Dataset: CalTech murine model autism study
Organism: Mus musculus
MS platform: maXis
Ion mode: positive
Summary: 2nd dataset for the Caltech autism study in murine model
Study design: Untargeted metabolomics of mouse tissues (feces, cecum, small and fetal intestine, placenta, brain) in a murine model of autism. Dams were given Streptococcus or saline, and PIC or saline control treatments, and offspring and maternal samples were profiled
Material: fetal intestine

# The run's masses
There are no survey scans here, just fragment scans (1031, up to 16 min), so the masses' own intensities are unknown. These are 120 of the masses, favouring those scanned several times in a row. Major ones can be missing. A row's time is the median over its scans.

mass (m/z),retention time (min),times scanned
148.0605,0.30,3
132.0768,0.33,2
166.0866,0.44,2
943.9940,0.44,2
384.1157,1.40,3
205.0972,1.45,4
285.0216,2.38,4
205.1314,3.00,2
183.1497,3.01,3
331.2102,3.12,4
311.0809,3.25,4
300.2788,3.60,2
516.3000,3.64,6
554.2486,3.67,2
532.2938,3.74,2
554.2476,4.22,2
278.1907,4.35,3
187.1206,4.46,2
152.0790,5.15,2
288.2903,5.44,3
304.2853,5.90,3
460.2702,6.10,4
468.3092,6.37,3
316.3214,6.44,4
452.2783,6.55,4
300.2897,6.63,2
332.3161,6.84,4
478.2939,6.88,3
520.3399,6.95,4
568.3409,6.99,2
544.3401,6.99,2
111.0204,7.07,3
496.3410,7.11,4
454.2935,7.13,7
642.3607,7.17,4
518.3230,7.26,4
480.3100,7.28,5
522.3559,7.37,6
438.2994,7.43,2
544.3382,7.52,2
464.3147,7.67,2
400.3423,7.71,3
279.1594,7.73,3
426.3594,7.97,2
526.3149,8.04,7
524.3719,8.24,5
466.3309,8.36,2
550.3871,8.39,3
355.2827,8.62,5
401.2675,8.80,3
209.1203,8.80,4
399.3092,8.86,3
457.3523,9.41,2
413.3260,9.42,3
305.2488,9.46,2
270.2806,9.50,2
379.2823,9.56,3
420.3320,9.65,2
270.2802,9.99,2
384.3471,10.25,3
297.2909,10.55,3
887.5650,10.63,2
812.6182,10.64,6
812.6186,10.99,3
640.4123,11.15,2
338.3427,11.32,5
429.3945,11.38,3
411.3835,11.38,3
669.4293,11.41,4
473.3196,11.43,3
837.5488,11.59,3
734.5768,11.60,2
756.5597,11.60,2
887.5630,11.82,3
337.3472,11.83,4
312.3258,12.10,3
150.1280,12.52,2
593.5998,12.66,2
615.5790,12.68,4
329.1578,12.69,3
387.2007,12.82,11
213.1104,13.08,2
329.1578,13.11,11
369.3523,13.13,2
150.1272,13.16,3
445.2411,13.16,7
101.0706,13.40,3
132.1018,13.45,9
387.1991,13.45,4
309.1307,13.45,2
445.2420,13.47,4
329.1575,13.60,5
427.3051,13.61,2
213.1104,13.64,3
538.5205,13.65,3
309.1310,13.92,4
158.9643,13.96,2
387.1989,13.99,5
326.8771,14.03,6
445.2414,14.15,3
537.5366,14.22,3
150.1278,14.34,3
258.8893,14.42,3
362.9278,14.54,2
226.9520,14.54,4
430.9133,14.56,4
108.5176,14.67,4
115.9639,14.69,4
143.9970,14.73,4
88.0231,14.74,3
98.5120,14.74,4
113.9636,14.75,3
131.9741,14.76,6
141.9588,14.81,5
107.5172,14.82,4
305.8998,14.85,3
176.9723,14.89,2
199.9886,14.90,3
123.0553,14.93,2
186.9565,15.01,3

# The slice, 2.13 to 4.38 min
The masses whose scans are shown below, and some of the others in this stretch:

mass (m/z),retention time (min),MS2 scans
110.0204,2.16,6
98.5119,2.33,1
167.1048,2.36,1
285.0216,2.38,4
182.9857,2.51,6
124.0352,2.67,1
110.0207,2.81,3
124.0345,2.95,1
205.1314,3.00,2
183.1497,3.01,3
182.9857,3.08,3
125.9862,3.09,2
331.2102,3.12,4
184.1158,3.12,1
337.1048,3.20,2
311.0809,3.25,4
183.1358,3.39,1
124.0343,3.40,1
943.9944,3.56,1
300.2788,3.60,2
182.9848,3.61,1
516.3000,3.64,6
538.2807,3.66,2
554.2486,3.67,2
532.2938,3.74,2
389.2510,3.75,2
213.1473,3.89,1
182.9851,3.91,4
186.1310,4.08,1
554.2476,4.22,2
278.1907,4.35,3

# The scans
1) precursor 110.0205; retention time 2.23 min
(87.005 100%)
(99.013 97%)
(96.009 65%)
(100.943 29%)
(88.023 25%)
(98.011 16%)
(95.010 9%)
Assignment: Reads as inorganic or metal-containing ion. A better scan would help confirm this.

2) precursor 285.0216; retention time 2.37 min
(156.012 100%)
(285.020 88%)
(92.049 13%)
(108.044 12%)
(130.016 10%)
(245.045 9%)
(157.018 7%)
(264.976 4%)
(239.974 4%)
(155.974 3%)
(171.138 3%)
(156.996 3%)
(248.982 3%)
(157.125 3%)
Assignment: Likely Sulfachloropyridazine, Nc1ccc(S(=O)(=O)Nc2ccc(Cl)nn2)cc1 (C10H9ClN4O2S, [M+H]+).
Peak formulas, by exact mass: m/z 285.020 C10H10ClN4O2S+ (precursor) | m/z 157.018 C4H5N4OS+ | m/z 156.012 C6H6NO2S+ (*S(=O)(=O)c1ccc(N)cc1) | m/z 130.016 C4H5ClN3+ (*Nc1ccc(Cl)nn1) | m/z 108.044 C6H6NO+ | m/z 92.049 C6H6N+ (*c1ccc(N)cc1)
Chance of each structure for C10H9ClN4O2S [M+H]+: Sulfachloropyridazine, Nc1ccc(S(=O)(=O)Nc2ccc(Cl)nn2)cc1, p=0.87 | Sulfaclozine, Nc1ccc(S(=O)(=O)Nc2cncc(Cl)n2)cc1, p=0.04 | something else, p=0.09

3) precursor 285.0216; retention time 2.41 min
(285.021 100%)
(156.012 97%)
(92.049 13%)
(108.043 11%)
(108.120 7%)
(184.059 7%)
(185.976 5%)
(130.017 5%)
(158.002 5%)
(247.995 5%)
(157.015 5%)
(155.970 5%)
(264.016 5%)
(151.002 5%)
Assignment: Likely Sulfachloropyridazine, Nc1ccc(S(=O)(=O)Nc2ccc(Cl)nn2)cc1 (C10H9ClN4O2S, [M+H]+). Likely class: Benzene and substituted derivatives.
Peak formulas, by exact mass: m/z 285.021 C10H10ClN4O2S+ (precursor) | m/z 158.002 C4H4N3O2S+ | m/z 156.012 C6H6NO2S+ (*S(=O)(=O)c1ccc(N)cc1) | m/z 130.017 C4H5ClN3+ (*Nc1ccc(Cl)nn1) | m/z 92.049 C6H6N+ (*c1ccc(N)cc1)
Chance of each structure for C10H9ClN4O2S [M+H]+: Sulfachloropyridazine, Nc1ccc(S(=O)(=O)Nc2ccc(Cl)nn2)cc1, p=0.84 | Sulfaclozine, Nc1ccc(S(=O)(=O)Nc2cncc(Cl)n2)cc1, p=0.04 | something else, p=0.12

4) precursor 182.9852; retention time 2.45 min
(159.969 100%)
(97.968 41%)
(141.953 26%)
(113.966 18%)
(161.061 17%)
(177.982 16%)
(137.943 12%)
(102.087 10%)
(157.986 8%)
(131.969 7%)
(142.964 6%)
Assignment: Reads as inorganic or metal-containing ion.

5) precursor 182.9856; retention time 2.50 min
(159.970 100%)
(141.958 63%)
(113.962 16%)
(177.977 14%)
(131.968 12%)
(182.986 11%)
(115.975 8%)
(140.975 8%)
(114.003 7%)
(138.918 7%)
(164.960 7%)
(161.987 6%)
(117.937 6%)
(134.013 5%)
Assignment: Reads as inorganic or metal-containing ion.

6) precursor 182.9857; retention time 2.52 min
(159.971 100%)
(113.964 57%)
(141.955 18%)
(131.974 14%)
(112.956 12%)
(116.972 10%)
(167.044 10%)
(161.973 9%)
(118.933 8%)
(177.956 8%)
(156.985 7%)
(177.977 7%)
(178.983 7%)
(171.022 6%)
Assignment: Reads as inorganic or metal-containing ion.

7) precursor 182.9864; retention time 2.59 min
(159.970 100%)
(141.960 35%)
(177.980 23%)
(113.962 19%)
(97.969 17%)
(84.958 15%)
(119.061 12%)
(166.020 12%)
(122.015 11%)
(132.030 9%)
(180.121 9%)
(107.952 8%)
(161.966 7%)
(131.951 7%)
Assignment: Reads as inorganic or metal-containing ion.

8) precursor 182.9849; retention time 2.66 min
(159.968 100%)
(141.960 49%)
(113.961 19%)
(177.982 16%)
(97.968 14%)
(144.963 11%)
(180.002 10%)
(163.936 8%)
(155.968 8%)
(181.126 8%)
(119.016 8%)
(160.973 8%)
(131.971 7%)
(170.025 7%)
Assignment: Reads as inorganic or metal-containing ion.

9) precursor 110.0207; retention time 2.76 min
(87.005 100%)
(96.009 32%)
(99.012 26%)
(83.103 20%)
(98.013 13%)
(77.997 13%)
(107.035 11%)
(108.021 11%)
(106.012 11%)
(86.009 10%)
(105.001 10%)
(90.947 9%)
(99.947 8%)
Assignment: Reads as inorganic or metal-containing ion. A better scan would help confirm this.

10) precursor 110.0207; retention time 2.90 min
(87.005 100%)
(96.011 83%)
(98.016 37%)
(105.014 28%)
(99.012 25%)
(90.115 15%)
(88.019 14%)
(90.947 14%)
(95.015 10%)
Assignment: Reads as inorganic or metal-containing ion. A better scan would help confirm this.

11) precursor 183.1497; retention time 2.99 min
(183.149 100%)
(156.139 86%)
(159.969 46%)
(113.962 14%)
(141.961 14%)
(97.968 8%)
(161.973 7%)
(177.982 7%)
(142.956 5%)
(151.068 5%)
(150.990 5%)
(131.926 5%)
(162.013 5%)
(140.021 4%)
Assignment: The ion is C10H19N2O+. A better scan would help confirm this.

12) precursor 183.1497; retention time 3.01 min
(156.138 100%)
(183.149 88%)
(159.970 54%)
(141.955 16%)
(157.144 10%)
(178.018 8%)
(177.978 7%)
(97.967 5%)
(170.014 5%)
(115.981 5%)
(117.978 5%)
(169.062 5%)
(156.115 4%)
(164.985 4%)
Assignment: C10H19N2O+; most likely C10H18N2O as [M+H]+. No structure assigned.
Peak formulas, by exact mass: m/z 183.149 C10H19N2O+ (precursor) | m/z 156.138 C9H18NO+

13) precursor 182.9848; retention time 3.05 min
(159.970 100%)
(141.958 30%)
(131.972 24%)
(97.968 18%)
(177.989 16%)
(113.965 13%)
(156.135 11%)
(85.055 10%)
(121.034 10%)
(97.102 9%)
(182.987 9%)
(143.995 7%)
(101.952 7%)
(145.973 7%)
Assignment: Reads as inorganic or metal-containing ion. A better scan would help confirm this.

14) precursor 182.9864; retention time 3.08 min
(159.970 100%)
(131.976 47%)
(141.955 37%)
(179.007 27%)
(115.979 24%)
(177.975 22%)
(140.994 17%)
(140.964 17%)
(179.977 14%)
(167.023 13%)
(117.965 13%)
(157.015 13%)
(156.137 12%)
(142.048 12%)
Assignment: Reads as inorganic or metal-containing ion. A better scan would help confirm this.

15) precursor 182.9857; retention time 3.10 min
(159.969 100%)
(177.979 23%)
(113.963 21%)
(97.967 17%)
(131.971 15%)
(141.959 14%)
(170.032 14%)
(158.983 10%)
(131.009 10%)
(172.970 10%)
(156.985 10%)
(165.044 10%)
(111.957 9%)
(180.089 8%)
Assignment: Reads as inorganic or metal-containing ion.

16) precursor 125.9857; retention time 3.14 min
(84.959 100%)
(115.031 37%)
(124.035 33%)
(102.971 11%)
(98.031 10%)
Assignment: Reads as inorganic or metal-containing ion. A better scan would help confirm this.

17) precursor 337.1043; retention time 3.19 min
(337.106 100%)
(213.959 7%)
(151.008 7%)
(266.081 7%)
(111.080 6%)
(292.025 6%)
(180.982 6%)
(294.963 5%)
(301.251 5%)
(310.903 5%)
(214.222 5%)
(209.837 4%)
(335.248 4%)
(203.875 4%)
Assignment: The ion is C18H18NaO5+. This ion alone may not settle the call.

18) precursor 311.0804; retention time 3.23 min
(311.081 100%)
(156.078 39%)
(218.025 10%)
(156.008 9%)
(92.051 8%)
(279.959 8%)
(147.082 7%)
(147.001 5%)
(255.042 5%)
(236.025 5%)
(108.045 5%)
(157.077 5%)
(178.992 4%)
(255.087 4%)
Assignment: Likely Sulfadimethoxine, COc1cc(NS(=O)(=O)c2ccc(N)cc2)nc(OC)n1 (C12H14N4O4S, [M+H]+).
Peak formulas, by exact mass: m/z 311.081 C12H15N4O4S+ (precursor) | m/z 255.042 C10H11N2O4S+ | m/z 108.045 C6H6NO+
Chance of each structure for C12H14N4O4S [M+H]+: Sulfadimethoxine, COc1cc(NS(=O)(=O)c2ccc(N)cc2)nc(OC)n1, p=0.87 | something else, p=0.13

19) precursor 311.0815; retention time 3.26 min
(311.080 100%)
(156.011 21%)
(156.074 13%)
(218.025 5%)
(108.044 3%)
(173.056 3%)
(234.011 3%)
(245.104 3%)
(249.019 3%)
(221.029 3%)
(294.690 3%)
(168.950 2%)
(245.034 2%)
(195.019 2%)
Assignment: [M+H]+ of C12H14N4O4S; best candidate, uncertain: Sulfadimethoxine, COc1cc(NS(=O)(=O)c2ccc(N)cc2)nc(OC)n1.
Peak formulas, by exact mass: m/z 311.080 C12H15N4O4S+ (precursor) | m/z 245.104 C12H13N4O2+ | m/z 245.034 C7H9N4O4S+ | m/z 221.029 C8H5N4O4+ | m/z 173.056 C6H9N2O4+ | m/z 156.011 C6H6NO2S+ | m/z 108.044 C6H6NO+
Chance of each structure for C12H14N4O4S [M+H]+: Sulfadimethoxine, COc1cc(NS(=O)(=O)c2ccc(N)cc2)nc(OC)n1, p=0.58 | Sulfadoxine, COc1ncnc(NS(=O)(=O)c2ccc(N)cc2)c1OC, p=0.18 | sulphamoprine, COc1cc(OC)nc(NS(=O)(=O)c2ccc(N)cc2)n1, p=0.10 | something else, p=0.14

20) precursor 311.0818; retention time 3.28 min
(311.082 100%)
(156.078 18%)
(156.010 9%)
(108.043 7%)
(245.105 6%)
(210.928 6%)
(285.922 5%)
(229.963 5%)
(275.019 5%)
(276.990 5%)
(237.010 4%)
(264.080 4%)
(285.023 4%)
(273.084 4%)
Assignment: [M+H]+ of C12H14N4O4S; best candidate, uncertain: Sulfadimethoxine, COc1cc(NS(=O)(=O)c2ccc(N)cc2)nc(OC)n1.

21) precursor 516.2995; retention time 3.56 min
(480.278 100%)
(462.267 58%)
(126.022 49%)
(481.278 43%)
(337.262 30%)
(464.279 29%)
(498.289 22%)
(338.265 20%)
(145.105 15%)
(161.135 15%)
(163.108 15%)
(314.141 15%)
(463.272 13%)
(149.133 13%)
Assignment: Likely taurohyocholic acid, CC(CCC(=O)NCCS(=O)(=O)O)C1CCC2C3C(O)C(O)C4CC(O)CCC4(C)C3CCC12C or a close isomer (C26H45NO7S, [M+H]+). Likely class: Steroids and steroid derivatives.
Peak formulas, by exact mass: m/z 498.289 C26H44NO6S+ | m/z 480.278 C26H42NO5S+ | m/z 462.267 C26H40NO4S+ | m/z 338.265 C20H36NO3+ | m/z 314.141 C15H24NO4S+ | m/z 161.135 C9H21S+ | m/z 149.133 C11H17+ | m/z 145.105 C8H17S+ | m/z 126.022 C2H8NO3S+
Chance of each structure for C26H45NO7S [M+H]+: taurohyocholic acid, CC(CCC(=O)NCCS(=O)(=O)O)C1CCC2C3C(O)C(O)C4CC(O)CCC4(C)C3CCC12C, p=0.29 | CC(CCC(=O)NCCS(=O)(=O)O)C1CCC2C3(O)CCC4CC(O)CCC4(C)C3CC(O)C12C, p=0.09 | something else, p=0.62

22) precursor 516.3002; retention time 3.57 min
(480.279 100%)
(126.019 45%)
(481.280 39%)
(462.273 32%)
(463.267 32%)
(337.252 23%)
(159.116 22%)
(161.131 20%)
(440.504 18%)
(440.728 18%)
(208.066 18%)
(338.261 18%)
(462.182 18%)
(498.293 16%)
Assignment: The ion is C26H46NO7S+.

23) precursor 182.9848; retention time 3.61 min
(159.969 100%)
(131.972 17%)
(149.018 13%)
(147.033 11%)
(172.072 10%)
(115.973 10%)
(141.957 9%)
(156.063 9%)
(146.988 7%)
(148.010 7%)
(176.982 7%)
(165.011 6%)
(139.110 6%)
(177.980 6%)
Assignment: Reads as inorganic or metal-containing ion. A better scan would help confirm this.

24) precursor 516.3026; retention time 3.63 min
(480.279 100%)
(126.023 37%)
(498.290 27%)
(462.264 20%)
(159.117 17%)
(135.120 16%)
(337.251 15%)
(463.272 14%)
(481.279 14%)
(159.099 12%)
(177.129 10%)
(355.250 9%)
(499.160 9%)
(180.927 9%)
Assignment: Best ion formula, uncertain: C26H46NO7S+. Likely class: Steroids and steroid derivatives.
Peak formulas, by exact mass: m/z 498.290 C26H44NO6S+ | m/z 480.279 C26H42NO5S+ | m/z 463.272 C23H43O7S+ | m/z 462.264 C26H40NO4S+ | m/z 337.251 C24H33O+ | m/z 177.129 C9H21OS+ | m/z 159.117 C12H15+ | m/z 126.023 C2H8NO3S+

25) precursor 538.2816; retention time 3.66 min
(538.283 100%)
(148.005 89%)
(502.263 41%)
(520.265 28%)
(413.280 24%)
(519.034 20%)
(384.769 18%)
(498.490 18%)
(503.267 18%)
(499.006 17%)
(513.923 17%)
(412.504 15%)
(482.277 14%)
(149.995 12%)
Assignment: Appears at about the same time as scan 21, and together they fit one molecule, C26H45NO7S, as [M+H]+ there and [M+Na]+ here. The ion is then C26H45NNaO7S+.

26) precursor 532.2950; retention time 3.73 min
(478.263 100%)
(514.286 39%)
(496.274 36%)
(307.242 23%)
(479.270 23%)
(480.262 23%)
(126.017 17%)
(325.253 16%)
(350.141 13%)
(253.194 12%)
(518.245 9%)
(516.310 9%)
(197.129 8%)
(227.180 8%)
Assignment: Best ion formula, uncertain: C26H46NO8S+.
Peak formulas, by exact mass: m/z 514.286 C26H44NO7S+ | m/z 496.274 C26H42NO6S+ | m/z 480.262 C22H42NO8S+ | m/z 478.263 C26H40NO5S+ | m/z 307.242 C23H31+ | m/z 253.194 C19H25+ | m/z 227.180 C17H23+ | m/z 126.017 C5H4NO3+
Chance of each structure for C26H45NO8S [M+H]+: CCC12CCC(O)CC1C(O)C(O)C1C3CCC(C(C)CCC(=O)NCCS(=O)(=O)O)C3C(O)CC12, p=0.12 | CC(CCC(=O)NCCS(=O)(=O)O)C1CCC2C3C(O)CC4C(O)C(O)CCC4(C)C3CC(O)C12C, p=0.11 | CC(CCC(=O)NCCS(=O)(=O)O)C1CCC2(O)C3C(O)CC4CC(O)CC(O)C4(C)C3CCC12C, p=0.08 | CC(CC(O)C(=O)NCCS(=O)(=O)O)C1CC(O)C2C3C(O)CC4CC(O)CCC4(C)C3CCC12C, p=0.05 | CC(CCC(=O)NCCS(=O)(=O)O)C1CCC2C3C(O)C(O)C4CC(O)CCC4(C)C3CC(O)C12C (in silico), p=0.04 | something else, p=0.60

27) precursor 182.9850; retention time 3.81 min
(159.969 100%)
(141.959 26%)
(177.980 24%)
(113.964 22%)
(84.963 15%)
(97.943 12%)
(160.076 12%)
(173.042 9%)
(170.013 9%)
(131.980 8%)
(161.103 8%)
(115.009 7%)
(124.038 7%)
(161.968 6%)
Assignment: Reads as inorganic or metal-containing ion.

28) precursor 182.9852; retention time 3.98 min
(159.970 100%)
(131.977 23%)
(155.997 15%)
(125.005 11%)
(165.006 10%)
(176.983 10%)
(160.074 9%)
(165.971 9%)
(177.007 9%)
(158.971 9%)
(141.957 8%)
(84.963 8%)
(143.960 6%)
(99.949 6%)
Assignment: Reads as inorganic or metal-containing ion. A better scan would help confirm this.

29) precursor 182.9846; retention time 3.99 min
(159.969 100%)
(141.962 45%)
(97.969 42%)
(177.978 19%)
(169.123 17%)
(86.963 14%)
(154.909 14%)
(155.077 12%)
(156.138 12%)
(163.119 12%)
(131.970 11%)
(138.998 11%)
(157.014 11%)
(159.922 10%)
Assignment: Reads as inorganic or metal-containing ion.

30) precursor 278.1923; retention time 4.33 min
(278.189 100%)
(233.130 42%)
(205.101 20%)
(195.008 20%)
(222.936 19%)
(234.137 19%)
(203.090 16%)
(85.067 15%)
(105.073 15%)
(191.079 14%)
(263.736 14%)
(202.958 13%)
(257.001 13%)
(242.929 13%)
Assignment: The ion is C20H24N+. A better scan would help confirm this. Much of the strong signal is not assigned to this ion.

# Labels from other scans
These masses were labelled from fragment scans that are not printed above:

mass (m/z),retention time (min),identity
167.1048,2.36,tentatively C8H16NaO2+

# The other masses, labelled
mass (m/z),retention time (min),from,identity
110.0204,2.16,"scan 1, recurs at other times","probably an inorganic or metal-containing ion (perhaps background, or a peak's tail)"
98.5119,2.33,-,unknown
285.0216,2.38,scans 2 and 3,"likely Sulfachloropyridazine, C10H9ClN4O2S [M+H]+, often an added standard"
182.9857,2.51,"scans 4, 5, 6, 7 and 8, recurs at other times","probably an inorganic or metal-containing ion (perhaps background, or a peak's tail)"
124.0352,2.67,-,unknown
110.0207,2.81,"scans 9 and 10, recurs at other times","probably an inorganic or metal-containing ion (perhaps background, or a peak's tail)"
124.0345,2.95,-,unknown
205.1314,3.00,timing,probably [M+Na]+ of the molecule that gives 183.1497 (C10H18N2O)
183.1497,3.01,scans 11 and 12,probably C10H18N2O [M+H]+
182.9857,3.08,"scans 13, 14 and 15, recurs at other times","probably an inorganic or metal-containing ion (perhaps background, or a peak's tail)"
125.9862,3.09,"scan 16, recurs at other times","probably an inorganic or metal-containing ion (perhaps background, or a peak's tail)"
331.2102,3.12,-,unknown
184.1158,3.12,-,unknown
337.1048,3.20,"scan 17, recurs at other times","probably C18H18NaO5+ (perhaps background, or a peak's tail)"
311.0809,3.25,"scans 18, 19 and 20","likely Sulfadimethoxine, C12H14N4O4S [M+H]+, often an added standard"
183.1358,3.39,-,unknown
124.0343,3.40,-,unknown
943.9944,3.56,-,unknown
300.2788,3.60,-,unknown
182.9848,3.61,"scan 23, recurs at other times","probably an inorganic or metal-containing ion (perhaps background, or a peak's tail)"
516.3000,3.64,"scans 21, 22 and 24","likely taurohyocholic acid or an isomer, C26H45NO7S [M+H]+"
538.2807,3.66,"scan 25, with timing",probably [M+Na]+ of the molecule that gives 516.3000 (likely taurohyocholic acid or an isomer)
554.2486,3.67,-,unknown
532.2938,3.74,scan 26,tentatively C26H46NO8S+
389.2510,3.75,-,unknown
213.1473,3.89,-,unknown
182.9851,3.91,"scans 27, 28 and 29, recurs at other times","probably an inorganic or metal-containing ion (perhaps background, or a peak's tail)"
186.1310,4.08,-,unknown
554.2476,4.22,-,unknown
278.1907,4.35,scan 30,probably C20H24N+ (the spectrum may be mixed)

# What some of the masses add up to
- At 3.01 min, 2 masses probably come from one molecule, C10H18N2O: 183.1497 [M+H]+ and 205.1314 [M+Na]+.
- At 3.64 min, 2 masses probably come from one molecule, likely taurohyocholic acid or an isomer (C26H45NO7S): 516.3000 [M+H]+ and 538.2807 [M+Na]+.